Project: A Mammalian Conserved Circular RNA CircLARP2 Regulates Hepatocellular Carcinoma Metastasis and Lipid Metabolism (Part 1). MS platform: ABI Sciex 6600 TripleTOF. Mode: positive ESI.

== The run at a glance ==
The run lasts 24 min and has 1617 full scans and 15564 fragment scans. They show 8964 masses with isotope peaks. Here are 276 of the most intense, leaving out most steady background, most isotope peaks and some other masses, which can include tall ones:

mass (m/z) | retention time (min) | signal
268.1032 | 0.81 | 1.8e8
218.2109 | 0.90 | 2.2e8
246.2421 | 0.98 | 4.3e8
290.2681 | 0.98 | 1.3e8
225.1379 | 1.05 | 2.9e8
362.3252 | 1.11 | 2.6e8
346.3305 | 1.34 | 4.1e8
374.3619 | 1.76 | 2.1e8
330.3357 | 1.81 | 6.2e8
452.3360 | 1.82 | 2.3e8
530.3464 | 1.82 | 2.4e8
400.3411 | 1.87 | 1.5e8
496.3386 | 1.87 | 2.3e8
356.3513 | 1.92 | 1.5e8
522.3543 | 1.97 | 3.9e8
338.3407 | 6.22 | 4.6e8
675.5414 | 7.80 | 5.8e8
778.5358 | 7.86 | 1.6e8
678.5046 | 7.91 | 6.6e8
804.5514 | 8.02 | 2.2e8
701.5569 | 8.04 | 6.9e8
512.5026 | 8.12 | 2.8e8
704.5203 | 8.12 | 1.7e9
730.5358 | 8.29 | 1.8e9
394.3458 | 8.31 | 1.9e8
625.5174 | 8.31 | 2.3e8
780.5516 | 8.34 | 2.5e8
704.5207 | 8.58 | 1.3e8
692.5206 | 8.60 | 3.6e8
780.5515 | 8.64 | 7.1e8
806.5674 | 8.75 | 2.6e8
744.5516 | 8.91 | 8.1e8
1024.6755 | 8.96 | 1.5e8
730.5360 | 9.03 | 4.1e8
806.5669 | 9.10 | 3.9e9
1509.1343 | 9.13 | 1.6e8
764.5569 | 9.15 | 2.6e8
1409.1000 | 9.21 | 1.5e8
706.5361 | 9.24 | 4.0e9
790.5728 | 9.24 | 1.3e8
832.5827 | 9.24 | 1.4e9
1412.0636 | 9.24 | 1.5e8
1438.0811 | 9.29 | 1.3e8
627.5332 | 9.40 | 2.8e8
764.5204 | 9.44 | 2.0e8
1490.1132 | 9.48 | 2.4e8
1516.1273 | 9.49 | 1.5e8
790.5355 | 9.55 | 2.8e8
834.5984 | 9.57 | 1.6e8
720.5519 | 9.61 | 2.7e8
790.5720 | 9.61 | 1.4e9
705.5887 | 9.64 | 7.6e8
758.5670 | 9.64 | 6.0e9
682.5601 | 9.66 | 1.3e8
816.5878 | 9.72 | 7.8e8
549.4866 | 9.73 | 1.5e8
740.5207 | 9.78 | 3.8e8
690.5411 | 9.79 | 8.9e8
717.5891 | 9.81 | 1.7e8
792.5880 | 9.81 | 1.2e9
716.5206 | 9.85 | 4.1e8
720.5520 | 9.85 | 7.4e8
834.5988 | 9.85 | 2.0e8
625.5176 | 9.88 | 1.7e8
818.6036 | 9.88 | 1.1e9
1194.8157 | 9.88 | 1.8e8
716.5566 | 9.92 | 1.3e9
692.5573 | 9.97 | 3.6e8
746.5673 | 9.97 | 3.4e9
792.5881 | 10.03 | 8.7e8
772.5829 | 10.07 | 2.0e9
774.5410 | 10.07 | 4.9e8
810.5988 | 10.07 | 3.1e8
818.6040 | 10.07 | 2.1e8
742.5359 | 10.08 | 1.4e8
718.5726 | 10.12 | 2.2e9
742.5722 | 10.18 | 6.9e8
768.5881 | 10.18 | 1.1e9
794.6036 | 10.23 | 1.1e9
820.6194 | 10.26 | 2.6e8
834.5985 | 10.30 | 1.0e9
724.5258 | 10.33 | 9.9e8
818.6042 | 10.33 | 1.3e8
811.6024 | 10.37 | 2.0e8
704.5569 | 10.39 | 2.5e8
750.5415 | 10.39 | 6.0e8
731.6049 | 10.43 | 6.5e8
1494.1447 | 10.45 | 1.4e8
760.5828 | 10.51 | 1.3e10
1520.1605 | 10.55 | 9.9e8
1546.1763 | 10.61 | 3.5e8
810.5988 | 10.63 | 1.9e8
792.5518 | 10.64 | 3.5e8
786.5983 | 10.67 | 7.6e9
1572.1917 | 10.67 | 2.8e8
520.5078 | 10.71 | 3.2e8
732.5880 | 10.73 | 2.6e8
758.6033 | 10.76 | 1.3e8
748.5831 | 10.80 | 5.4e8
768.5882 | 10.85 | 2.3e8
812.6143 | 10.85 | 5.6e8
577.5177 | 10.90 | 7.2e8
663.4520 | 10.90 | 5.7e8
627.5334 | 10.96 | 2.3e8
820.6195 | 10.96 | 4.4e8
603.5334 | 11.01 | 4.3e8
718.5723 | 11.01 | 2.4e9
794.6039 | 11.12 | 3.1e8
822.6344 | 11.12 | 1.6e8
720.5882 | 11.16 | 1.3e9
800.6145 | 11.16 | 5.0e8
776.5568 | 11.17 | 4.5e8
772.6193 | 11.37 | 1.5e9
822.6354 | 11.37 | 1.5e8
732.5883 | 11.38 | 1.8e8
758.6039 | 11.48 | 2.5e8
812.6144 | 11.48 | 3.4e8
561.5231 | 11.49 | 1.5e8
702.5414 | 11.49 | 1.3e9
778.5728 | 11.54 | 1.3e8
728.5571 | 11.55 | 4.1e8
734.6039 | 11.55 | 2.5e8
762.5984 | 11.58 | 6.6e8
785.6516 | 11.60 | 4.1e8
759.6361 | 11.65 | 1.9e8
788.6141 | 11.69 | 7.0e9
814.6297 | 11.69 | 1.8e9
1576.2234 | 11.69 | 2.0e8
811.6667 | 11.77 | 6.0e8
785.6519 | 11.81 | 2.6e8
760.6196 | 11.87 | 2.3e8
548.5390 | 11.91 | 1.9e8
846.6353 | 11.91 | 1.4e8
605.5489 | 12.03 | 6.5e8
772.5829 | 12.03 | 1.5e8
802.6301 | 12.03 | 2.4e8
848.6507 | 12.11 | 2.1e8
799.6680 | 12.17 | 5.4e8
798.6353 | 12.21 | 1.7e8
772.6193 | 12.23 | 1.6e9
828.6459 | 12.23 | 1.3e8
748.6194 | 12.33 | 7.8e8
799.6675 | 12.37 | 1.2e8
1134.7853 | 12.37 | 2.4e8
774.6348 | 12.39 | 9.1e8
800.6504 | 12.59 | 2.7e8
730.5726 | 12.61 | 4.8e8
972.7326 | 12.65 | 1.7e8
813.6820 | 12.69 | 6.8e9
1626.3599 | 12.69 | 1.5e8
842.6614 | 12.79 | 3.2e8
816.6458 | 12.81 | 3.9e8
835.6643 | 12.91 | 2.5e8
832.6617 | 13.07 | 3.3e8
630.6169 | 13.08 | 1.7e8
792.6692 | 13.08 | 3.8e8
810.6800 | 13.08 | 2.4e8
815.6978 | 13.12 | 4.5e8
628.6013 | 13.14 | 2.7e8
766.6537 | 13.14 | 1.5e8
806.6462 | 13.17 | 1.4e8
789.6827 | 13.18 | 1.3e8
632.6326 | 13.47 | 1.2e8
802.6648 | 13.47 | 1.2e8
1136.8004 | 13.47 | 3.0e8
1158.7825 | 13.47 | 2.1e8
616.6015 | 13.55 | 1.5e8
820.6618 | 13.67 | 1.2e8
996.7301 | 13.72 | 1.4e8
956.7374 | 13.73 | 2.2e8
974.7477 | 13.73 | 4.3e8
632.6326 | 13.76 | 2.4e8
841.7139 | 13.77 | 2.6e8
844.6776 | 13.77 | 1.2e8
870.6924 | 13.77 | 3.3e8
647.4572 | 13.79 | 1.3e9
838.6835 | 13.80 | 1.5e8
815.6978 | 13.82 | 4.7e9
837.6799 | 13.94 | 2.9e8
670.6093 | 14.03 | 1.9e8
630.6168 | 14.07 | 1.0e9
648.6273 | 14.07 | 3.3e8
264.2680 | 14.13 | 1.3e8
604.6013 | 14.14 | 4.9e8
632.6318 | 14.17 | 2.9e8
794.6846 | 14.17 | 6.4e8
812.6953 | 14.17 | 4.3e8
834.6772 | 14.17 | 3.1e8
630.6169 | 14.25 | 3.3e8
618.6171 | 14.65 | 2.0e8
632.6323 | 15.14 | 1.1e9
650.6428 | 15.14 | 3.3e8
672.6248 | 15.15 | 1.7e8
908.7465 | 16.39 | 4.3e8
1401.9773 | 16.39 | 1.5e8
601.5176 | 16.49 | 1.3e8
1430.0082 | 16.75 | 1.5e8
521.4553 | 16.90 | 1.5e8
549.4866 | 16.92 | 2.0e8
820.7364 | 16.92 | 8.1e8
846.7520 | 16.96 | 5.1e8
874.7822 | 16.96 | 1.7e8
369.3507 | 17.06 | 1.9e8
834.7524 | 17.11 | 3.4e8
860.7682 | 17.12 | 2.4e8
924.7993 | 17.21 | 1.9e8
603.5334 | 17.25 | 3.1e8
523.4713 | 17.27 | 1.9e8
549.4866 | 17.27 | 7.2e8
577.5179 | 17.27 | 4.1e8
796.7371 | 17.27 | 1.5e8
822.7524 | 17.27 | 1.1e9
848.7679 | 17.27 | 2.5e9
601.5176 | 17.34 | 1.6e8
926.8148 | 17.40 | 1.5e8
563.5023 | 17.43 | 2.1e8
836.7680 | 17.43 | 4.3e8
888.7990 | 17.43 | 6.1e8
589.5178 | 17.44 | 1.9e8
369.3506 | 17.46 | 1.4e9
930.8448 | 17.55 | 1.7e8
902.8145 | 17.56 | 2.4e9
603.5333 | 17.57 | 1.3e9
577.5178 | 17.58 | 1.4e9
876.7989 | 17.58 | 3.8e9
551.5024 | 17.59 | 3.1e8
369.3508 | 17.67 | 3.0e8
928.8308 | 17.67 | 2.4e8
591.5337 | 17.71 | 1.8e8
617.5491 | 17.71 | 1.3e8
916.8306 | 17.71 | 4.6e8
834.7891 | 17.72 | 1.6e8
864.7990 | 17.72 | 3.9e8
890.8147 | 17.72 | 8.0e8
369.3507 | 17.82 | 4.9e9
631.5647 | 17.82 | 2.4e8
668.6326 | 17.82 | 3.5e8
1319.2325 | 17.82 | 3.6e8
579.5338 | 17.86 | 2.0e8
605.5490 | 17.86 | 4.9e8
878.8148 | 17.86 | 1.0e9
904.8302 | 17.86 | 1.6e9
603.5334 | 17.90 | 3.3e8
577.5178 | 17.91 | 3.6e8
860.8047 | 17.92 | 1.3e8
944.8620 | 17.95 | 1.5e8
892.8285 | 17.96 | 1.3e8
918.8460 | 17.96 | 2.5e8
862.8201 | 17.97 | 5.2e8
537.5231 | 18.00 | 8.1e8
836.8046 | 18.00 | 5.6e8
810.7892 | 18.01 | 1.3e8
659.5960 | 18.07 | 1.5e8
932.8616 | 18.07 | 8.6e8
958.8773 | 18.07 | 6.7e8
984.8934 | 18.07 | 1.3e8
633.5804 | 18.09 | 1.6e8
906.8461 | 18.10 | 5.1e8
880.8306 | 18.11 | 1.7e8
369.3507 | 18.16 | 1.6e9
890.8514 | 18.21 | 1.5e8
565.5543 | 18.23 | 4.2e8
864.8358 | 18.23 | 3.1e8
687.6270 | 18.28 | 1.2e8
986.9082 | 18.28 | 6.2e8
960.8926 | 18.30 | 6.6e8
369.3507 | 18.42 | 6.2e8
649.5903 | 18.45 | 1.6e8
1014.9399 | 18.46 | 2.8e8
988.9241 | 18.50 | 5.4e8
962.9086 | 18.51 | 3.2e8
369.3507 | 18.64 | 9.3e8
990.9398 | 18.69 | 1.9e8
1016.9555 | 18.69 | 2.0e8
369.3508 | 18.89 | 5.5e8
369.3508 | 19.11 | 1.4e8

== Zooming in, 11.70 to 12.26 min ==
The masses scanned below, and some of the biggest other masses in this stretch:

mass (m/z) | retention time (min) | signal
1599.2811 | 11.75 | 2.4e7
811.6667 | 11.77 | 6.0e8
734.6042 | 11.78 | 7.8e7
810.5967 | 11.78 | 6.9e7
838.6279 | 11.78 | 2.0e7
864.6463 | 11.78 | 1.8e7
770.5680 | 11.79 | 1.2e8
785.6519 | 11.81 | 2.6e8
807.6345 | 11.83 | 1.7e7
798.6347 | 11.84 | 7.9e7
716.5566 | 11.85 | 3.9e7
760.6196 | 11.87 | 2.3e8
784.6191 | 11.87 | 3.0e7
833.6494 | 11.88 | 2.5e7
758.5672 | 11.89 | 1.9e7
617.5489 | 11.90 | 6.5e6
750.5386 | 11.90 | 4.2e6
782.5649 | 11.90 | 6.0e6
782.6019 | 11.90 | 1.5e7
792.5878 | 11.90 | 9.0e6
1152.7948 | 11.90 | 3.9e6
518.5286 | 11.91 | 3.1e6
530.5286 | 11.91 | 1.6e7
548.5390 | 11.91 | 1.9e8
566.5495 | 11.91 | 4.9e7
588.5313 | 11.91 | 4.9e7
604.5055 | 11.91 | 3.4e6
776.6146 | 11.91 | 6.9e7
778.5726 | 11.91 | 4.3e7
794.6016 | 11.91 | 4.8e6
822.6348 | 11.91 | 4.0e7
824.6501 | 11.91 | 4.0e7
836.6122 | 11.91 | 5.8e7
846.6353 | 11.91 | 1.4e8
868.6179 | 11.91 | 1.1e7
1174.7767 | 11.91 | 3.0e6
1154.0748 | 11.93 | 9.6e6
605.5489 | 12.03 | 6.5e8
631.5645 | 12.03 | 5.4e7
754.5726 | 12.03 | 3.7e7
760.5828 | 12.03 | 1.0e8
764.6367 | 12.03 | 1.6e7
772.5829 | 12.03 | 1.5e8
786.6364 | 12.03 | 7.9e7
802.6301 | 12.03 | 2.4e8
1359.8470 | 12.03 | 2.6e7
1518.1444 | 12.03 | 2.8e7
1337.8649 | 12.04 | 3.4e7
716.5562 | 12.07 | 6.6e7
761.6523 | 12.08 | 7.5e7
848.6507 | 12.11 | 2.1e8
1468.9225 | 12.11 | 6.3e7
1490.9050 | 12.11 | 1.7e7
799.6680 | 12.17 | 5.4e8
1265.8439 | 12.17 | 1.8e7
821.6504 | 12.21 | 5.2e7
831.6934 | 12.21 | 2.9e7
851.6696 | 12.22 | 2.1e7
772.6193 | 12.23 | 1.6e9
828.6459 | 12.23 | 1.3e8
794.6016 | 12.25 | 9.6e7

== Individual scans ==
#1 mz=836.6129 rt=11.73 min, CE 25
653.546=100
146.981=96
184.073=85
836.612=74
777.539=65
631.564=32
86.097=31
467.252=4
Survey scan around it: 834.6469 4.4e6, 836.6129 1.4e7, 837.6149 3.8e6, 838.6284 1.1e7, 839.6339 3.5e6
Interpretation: Composition C46H88NNaO8P+; not identified further. (p = 0.97). Likely class: Glycerophospholipids. Another ion of the same compound would help confirm this.
Peak assignments:
86.097 C5H12N+
146.981 C2H5NaO4P+
631.564 C39H76NaO4+
777.539 C43H79NaO8P+ loss of C3H9N
836.612 C46H88NNaO8P+ (precursor)

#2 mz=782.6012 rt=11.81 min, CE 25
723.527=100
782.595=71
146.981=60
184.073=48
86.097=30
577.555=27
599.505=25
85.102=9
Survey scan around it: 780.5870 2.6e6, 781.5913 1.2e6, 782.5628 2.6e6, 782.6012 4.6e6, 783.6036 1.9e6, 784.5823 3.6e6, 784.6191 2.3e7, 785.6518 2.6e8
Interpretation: Fragments with one fitting formula: 86.097 C5H12N+, 85.102 C6H13+. No confident formula. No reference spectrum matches.

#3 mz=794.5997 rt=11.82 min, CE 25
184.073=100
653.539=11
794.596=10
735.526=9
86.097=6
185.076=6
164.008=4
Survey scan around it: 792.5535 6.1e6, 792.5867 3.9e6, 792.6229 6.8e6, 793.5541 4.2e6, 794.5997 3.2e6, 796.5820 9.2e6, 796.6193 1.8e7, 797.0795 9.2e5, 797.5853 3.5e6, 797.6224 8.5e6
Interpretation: Composition C44H86NNaO7P+; not identified further. (p = 0.94). Likely class: Glycerophospholipids. Another ion of the same compound would help confirm this.
Peak assignments:
86.097 C5H12N+
164.008 C2H8NNaO4P+
794.596 C44H86NNaO7P+ (precursor)

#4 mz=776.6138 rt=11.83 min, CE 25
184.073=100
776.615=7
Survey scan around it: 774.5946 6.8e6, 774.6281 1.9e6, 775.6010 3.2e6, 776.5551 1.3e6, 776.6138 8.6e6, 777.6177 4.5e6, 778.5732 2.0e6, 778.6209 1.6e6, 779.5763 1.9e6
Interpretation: Lipid: PC 35:0 (C43H86NO8P, [M+H]+).
Peak assignments:
184.073 C5H15NO4P+
776.615 C43H87NO8P+ (precursor)

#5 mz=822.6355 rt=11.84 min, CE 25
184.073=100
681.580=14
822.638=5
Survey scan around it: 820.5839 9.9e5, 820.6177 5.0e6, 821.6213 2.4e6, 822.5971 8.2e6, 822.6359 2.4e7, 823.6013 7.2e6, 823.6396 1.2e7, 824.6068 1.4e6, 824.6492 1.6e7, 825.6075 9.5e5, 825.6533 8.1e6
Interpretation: [M+H]+ of PC O-40:5, C48H88NO7P. (p = 0.99).
Peak assignments:
184.073 C5H15NO4P+
681.580 C38H82O7P+ loss of C10H7N
822.638 C48H89NO7P+ (precursor)

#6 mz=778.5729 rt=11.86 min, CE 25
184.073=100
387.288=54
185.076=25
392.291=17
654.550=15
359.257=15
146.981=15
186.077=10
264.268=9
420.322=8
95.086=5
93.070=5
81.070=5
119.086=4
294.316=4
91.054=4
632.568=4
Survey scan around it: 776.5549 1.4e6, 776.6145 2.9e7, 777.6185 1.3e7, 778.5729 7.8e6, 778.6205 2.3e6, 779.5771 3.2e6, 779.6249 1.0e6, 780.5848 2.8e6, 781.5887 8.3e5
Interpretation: Best ion formula, uncertain: C45H81NO7P+. Another ion of the same compound would help confirm this. (p = 0.69).
Peak assignments:
81.070 C6H9+
91.054 C7H7+
93.070 C7H9+
95.086 C7H11+
119.086 C9H11+
184.073 C5H15NO4P+
264.268 C18H34N+
294.316 C20H40N+
359.257 C23H35O3+
387.288 C25H39O3+
392.291 C24H40O4+•

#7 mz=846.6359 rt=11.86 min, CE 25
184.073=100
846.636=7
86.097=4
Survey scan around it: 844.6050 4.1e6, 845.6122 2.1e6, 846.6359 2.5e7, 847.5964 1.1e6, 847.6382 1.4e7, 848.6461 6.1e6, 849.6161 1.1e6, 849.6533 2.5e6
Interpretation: Level 3: PC O-42:7 | C50H88NO7P | [M+H]+.
Peak assignments:
86.097 C5H12N+
184.073 C5H15NO4P+
846.636 C50H89NO7P+ (precursor)

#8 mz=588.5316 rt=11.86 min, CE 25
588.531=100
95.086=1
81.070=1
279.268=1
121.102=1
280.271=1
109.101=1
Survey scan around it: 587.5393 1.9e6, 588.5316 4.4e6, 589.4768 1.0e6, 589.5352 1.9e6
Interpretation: Tentatively the lipid Cer 36:1;O2 (C36H71NO3, [M+Na]+). Another ion of the same compound would help confirm this. (p = 0.67).
Peak assignments:
81.070 C6H9+
95.086 C7H11+
109.101 C8H13+
121.102 C9H13+
279.268 C19H35O+
588.531 C36H71NNaO3+ (precursor)

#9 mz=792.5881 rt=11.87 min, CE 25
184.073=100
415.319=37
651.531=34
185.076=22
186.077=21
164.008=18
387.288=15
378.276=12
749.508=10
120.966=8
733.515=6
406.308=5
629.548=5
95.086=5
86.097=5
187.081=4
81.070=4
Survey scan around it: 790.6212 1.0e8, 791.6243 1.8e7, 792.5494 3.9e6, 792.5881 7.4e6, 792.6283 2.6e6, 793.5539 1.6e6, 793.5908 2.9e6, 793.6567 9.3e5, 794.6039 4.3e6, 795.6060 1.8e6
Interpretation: Likely formula C46H82NO7P ([M+H]+, ion C46H83NO7P+). (p = 0.74). Likely class: Glycerophospholipids.
Peak assignments:
81.070 C6H9+
86.097 C5H12N+
95.086 C7H11+
184.073 C5H15NO4P+
378.276 C19H41NO4P+
406.308 C21H45NO4P+
651.531 C36H76O7P+ loss of C10H7N

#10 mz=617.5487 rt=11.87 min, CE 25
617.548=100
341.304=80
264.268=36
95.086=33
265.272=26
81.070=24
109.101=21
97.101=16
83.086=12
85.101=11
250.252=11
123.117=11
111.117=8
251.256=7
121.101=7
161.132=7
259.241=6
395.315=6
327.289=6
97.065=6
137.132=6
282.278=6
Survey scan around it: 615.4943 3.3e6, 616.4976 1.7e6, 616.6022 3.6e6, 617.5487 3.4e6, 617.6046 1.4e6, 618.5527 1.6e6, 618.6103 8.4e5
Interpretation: Best ion formula, uncertain: C40H73O4+.
Peak assignments:
81.070 C6H9+
83.086 C6H11+
85.101 C6H13+
95.086 C7H11+
97.065 C6H9O+
97.101 C7H13+
109.101 C8H13+
111.117 C8H15+
121.101 C9H13+
123.117 C9H15+
137.132 C10H17+
161.132 C12H17+
327.289 C20H39O3+
341.304 C21H41O3+
395.315 C24H43O4+
617.548 C40H73O4+ (precursor)

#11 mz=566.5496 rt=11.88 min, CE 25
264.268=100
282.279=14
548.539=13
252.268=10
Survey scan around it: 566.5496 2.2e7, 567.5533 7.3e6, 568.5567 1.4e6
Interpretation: Elutes with scan 8, and the two masses fit one molecule, C36H71NO3, as [M+Na]+ there and [M+H]+ here. [M+H]+ of Cer 18:1;O2/18:0, C36H71NO3 (rule-based lipid annotation).
Peak assignments:
252.268 C17H34N+
264.268 C18H34N+
282.279 C18H36NO+

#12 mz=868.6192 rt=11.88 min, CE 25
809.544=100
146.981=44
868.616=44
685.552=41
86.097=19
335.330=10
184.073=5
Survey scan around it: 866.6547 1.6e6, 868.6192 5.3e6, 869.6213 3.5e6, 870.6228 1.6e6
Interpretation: Appears at about the same time as scan 7, and the two masses fit one molecule, C50H88NO7P, as [M+H]+ there and [M+Na]+ here. The ion is then C50H88NNaO7P+.
Peak assignments:
86.097 C5H12N+
146.981 C2H5NaO4P+
335.330 C23H43O+
868.616 C50H88NNaO7P+ (precursor)

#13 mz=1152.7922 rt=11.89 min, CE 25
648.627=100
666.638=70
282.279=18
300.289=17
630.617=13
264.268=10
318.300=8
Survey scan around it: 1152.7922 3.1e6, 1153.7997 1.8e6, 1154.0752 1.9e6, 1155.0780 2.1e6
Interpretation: Best ion formula, uncertain: C60H114NO19+. (p = 0.77). Likely class: Sphingolipids.
Peak assignments:
264.268 C18H34N+
282.279 C18H36NO+
300.289 C18H38NO2+
318.300 C18H40NO3+
666.638 C42H84NO4+

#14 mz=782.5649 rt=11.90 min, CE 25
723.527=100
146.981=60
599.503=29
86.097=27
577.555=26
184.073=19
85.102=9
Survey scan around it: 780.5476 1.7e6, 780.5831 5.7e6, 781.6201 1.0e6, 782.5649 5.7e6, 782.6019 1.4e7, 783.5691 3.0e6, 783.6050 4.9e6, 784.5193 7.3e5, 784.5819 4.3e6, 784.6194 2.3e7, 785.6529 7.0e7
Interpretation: Best ion formula, uncertain: C42H82NNaO8P+. (p = 0.76) Likely class: Glycerophospholipids. The spectrum may be mixed.
Peak assignments:
85.102 C6H13+
86.097 C5H12N+
146.981 C2H5NaO4P+

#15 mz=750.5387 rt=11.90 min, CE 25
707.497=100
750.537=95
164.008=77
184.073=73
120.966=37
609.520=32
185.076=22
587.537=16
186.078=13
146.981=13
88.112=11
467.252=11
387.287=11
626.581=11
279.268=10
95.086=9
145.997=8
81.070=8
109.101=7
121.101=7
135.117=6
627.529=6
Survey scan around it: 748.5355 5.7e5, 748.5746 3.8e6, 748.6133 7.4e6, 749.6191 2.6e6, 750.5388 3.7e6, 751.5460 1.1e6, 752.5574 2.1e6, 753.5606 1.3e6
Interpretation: Composition C41H78NNaO7P+; not identified further. A better scan would help confirm this.

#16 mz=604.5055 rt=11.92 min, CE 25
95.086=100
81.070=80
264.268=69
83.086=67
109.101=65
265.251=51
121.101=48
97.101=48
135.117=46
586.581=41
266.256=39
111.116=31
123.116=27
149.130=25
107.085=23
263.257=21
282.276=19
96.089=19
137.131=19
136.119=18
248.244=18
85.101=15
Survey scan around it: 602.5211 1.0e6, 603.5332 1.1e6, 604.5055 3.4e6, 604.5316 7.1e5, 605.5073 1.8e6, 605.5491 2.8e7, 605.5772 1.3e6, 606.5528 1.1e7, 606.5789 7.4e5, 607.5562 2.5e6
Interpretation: Elutes with scan 11, and together they fit one molecule, C36H71NO3, as [M+H]+ there and [M+K]+ here. Tentatively the lipid Cer 36:1;O2 (C36H71NO3, [M+K]+). Another ion of the same compound would help confirm this. (p = 0.67).
Peak assignments:
81.070 C6H9+
83.086 C6H11+
85.101 C6H13+
95.086 C7H11+
97.101 C7H13+
107.085 C8H11+
109.101 C8H13+
121.101 C9H13+
135.117 C10H15+
264.268 C18H34N+

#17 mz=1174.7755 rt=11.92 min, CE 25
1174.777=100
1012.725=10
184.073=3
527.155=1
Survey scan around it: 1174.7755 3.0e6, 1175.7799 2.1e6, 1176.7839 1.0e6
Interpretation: Likely formula C60H113NO19 ([M+Na]+, ion C60H113NNaO19+). Another ion of the same compound would help confirm this. (p = 0.72).
Peak assignments:
1012.725 C54H103NNaO14+ loss of C6H10O5
1174.777 C60H113NNaO19+ (precursor)

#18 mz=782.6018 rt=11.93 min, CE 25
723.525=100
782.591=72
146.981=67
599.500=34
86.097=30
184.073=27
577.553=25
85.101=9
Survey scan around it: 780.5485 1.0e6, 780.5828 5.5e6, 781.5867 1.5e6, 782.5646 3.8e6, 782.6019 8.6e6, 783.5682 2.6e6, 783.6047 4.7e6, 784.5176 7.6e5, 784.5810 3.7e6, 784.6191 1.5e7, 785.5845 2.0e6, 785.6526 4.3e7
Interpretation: Best ion formula, uncertain: C43H86NNaO7P+. (p = 0.76).
Peak assignments:
85.101 C6H13+
86.097 C5H12N+
146.981 C2H5NaO4P+
577.553 C36H74NaO3+

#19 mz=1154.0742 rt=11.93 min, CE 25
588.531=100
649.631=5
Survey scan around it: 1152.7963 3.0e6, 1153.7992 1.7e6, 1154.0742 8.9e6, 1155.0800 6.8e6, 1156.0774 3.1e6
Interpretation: Comes out with scan 11, and the two masses fit one molecule, C36H71NO3, as [M+H]+ there and [2M+Na]+ here. That would make the ion C72H142N2NaO6+.

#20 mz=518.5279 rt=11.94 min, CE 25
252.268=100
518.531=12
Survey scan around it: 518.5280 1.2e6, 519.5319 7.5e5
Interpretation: Best ion formula, uncertain: C35H68NO+. (p = 0.64).
Structure candidates for C35H69NO2 [M+H-H2O]+, most likely first:
12% CCCCCCCCCCCCC=CC(O)C(C)NC(=O)CCCCCCCCCCCCCCCCC (in silico)
88% none of these
Peak assignments:
252.268 C17H34N+
518.531 C35H68NO+ (precursor)

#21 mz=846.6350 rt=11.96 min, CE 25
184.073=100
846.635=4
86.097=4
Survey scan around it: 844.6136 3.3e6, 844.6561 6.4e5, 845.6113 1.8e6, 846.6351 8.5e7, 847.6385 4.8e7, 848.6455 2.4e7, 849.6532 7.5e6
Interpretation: Best ion formula, uncertain: C48H90NNaO7P+. (p = 0.87). Likely class: Glycerophospholipids. Another ion of the same compound would help confirm this.
Peak assignments:
86.097 C5H12N+
846.635 C48H90NNaO7P+ (precursor)

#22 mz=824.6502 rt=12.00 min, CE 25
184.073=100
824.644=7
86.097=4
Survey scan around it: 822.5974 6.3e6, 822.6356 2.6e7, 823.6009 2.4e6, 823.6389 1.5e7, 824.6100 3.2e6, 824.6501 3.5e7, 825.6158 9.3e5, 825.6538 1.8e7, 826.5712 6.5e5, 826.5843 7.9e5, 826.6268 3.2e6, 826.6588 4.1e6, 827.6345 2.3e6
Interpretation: Appears at about the same time as scan 21, and together they fit one molecule, C48H90NO7P, as [M+Na]+ there and [M+H]+ here. [M+H]+ of PC O-40:4, C48H90NO7P. (p = 0.93).
Peak assignments:
86.097 C5H12N+
184.073 C5H15NO4P+
824.644 C48H91NO7P+ (precursor)

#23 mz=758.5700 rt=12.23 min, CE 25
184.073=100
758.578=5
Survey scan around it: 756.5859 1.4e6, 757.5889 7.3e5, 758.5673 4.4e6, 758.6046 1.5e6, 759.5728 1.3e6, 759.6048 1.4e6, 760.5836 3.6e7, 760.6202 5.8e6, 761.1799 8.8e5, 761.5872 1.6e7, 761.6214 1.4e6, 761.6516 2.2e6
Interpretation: [M+H]+ of PC 34:2, C42H80NO8P. (p = 0.99).
Peak assignments:
184.073 C5H15NO4P+
758.578 C42H81NO8P+ (precursor)

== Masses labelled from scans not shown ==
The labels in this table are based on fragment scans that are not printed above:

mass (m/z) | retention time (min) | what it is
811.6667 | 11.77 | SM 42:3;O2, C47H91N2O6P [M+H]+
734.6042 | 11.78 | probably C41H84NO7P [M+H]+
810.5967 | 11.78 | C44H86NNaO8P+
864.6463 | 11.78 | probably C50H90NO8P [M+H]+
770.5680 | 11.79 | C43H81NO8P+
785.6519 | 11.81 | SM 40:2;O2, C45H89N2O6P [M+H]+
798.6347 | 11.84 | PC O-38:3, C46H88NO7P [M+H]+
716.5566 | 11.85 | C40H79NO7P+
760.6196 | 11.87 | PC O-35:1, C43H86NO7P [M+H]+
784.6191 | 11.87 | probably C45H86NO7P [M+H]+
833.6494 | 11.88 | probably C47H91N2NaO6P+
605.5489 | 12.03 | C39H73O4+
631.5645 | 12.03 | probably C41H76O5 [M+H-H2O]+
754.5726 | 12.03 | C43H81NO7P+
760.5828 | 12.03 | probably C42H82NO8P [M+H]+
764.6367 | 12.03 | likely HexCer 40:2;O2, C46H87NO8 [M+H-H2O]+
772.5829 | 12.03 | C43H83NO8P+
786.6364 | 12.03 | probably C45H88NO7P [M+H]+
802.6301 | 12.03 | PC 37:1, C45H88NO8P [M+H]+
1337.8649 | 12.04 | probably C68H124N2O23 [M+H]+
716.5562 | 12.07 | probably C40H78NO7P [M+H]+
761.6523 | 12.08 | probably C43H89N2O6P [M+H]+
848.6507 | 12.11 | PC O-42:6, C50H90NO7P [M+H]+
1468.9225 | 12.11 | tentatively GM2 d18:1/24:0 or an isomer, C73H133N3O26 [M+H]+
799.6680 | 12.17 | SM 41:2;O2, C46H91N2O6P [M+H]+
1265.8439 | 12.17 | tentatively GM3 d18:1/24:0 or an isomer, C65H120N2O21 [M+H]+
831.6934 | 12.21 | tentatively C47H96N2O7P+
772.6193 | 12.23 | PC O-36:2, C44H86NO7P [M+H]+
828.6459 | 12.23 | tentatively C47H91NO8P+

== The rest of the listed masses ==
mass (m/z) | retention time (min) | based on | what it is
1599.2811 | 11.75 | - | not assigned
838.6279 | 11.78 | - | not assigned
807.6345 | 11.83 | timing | probably [M+Na]+ of the molecule that gives 785.6519 (SM 40:2;O2)
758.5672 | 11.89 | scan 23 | PC 34:2, C42H80NO8P [M+H]+
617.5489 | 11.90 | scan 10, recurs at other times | tentatively C40H73O4+ (perhaps background, or a peak's tail)
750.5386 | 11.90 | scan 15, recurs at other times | probably C41H78NNaO7P+ (perhaps background, or a peak's tail)
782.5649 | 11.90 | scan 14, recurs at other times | tentatively C42H82NNaO8P+ (the spectrum may be mixed) (perhaps background, or a peak's tail)
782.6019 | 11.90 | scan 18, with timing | probably [M+Na]+ of the molecule that gives 760.6196 (PC O-35:1)
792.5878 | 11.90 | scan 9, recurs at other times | probably C46H82NO7P [M+H]+ (perhaps background, or a peak's tail)
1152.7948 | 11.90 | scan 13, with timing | probably [M+H]+ of the molecule that gives 1174.7767 (C60H113NO19)
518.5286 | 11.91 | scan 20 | tentatively C35H68NO+
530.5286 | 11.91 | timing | probably [M+H-2H2O]+ of the molecule that gives 566.5495 (Cer 18:1;O2/18:0)
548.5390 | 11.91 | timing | probably [M+H-H2O]+ of the molecule that gives 566.5495 (Cer 18:1;O2/18:0)
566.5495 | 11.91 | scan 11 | Cer 18:1;O2/18:0, C36H71NO3 [M+H]+
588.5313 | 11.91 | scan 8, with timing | probably [M+Na]+ of the molecule that gives 566.5495 (Cer 18:1;O2/18:0)
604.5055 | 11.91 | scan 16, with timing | probably [M+K]+ of the molecule that gives 566.5495 (Cer 18:1;O2/18:0)
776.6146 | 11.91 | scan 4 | PC 35:0, C43H86NO8P [M+H]+
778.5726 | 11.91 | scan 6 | tentatively C45H81NO7P+
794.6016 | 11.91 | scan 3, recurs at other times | probably C44H86NNaO7P+ (perhaps background, or a peak's tail)
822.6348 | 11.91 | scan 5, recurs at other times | PC O-40:5, C48H88NO7P [M+H]+ (perhaps background, or a peak's tail)
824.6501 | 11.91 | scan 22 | PC O-40:4, C48H90NO7P [M+H]+
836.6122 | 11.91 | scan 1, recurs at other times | probably C46H88NNaO8P+ (perhaps background, or a peak's tail)
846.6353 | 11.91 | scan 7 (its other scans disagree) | PC O-42:7, C50H88NO7P [M+H]+
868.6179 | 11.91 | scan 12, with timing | probably [M+Na]+ of the molecule that gives 846.6353 (PC O-42:7)
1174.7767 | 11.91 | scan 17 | probably C60H113NO19 [M+Na]+
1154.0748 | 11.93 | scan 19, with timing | probably [2M+Na]+ of the molecule that gives 566.5495 (Cer 18:1;O2/18:0)
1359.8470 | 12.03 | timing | probably [M+Na]+ of the molecule that gives 1337.8649 (C68H124N2O23)
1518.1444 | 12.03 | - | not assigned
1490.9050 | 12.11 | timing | probably [M+Na]+ of the molecule that gives 1468.9225 (tentatively GM2 d18:1/24:0 or an isomer)
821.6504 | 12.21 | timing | probably [M+Na]+ of the molecule that gives 799.6680 (SM 41:2;O2)
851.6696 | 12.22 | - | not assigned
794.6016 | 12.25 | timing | probably [M+Na]+ of the molecule that gives 772.6193 (PC O-36:2)

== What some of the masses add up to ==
- At 11.81 min, 2 masses probably come from one molecule, SM 40:2;O2 (C45H89N2O6P): 785.6519 [M+H]+ and 807.6345 [M+Na]+.
- At 11.87 min, 2 masses probably come from one molecule, PC O-35:1 (C43H86NO7P): 760.6196 [M+H]+ and 782.6019 [M+Na]+.
- At 11.91 min, 2 masses probably come from one molecule, PC O-42:7 (C50H88NO7P): 846.6353 [M+H]+ and 868.6179 [M+Na]+.
- At 11.91 min, 6 masses probably come from one molecule, Cer 18:1;O2/18:0 (C36H71NO3): 566.5495 [M+H]+, 588.5313 [M+Na]+, 604.5055 [M+K]+, 548.5390 [M+H-H2O]+, 530.5286 [M+H-2H2O]+ and 1154.0748 [2M+Na]+.
- At 11.91 min, 2 masses probably come from one molecule, C60H113NO19: 1174.7767 [M+Na]+ and 1152.7948 [M+H]+.
- At 12.04 min, 2 masses probably come from one molecule, C68H124N2O23: 1337.8649 [M+H]+ and 1359.8470 [M+Na]+.
- At 12.11 min, 2 masses probably come from one molecule, tentatively GM2 d18:1/24:0 or an isomer (C73H133N3O26): 1468.9225 [M+H]+ and 1490.9050 [M+Na]+.
- At 12.17 min, 2 masses probably come from one molecule, SM 41:2;O2 (C46H91N2O6P): 799.6680 [M+H]+ and 821.6504 [M+Na]+.
- At 12.23 min, 2 masses probably come from one molecule, PC O-36:2 (C44H86NO7P): 772.6193 [M+H]+ and 794.6016 [M+Na]+.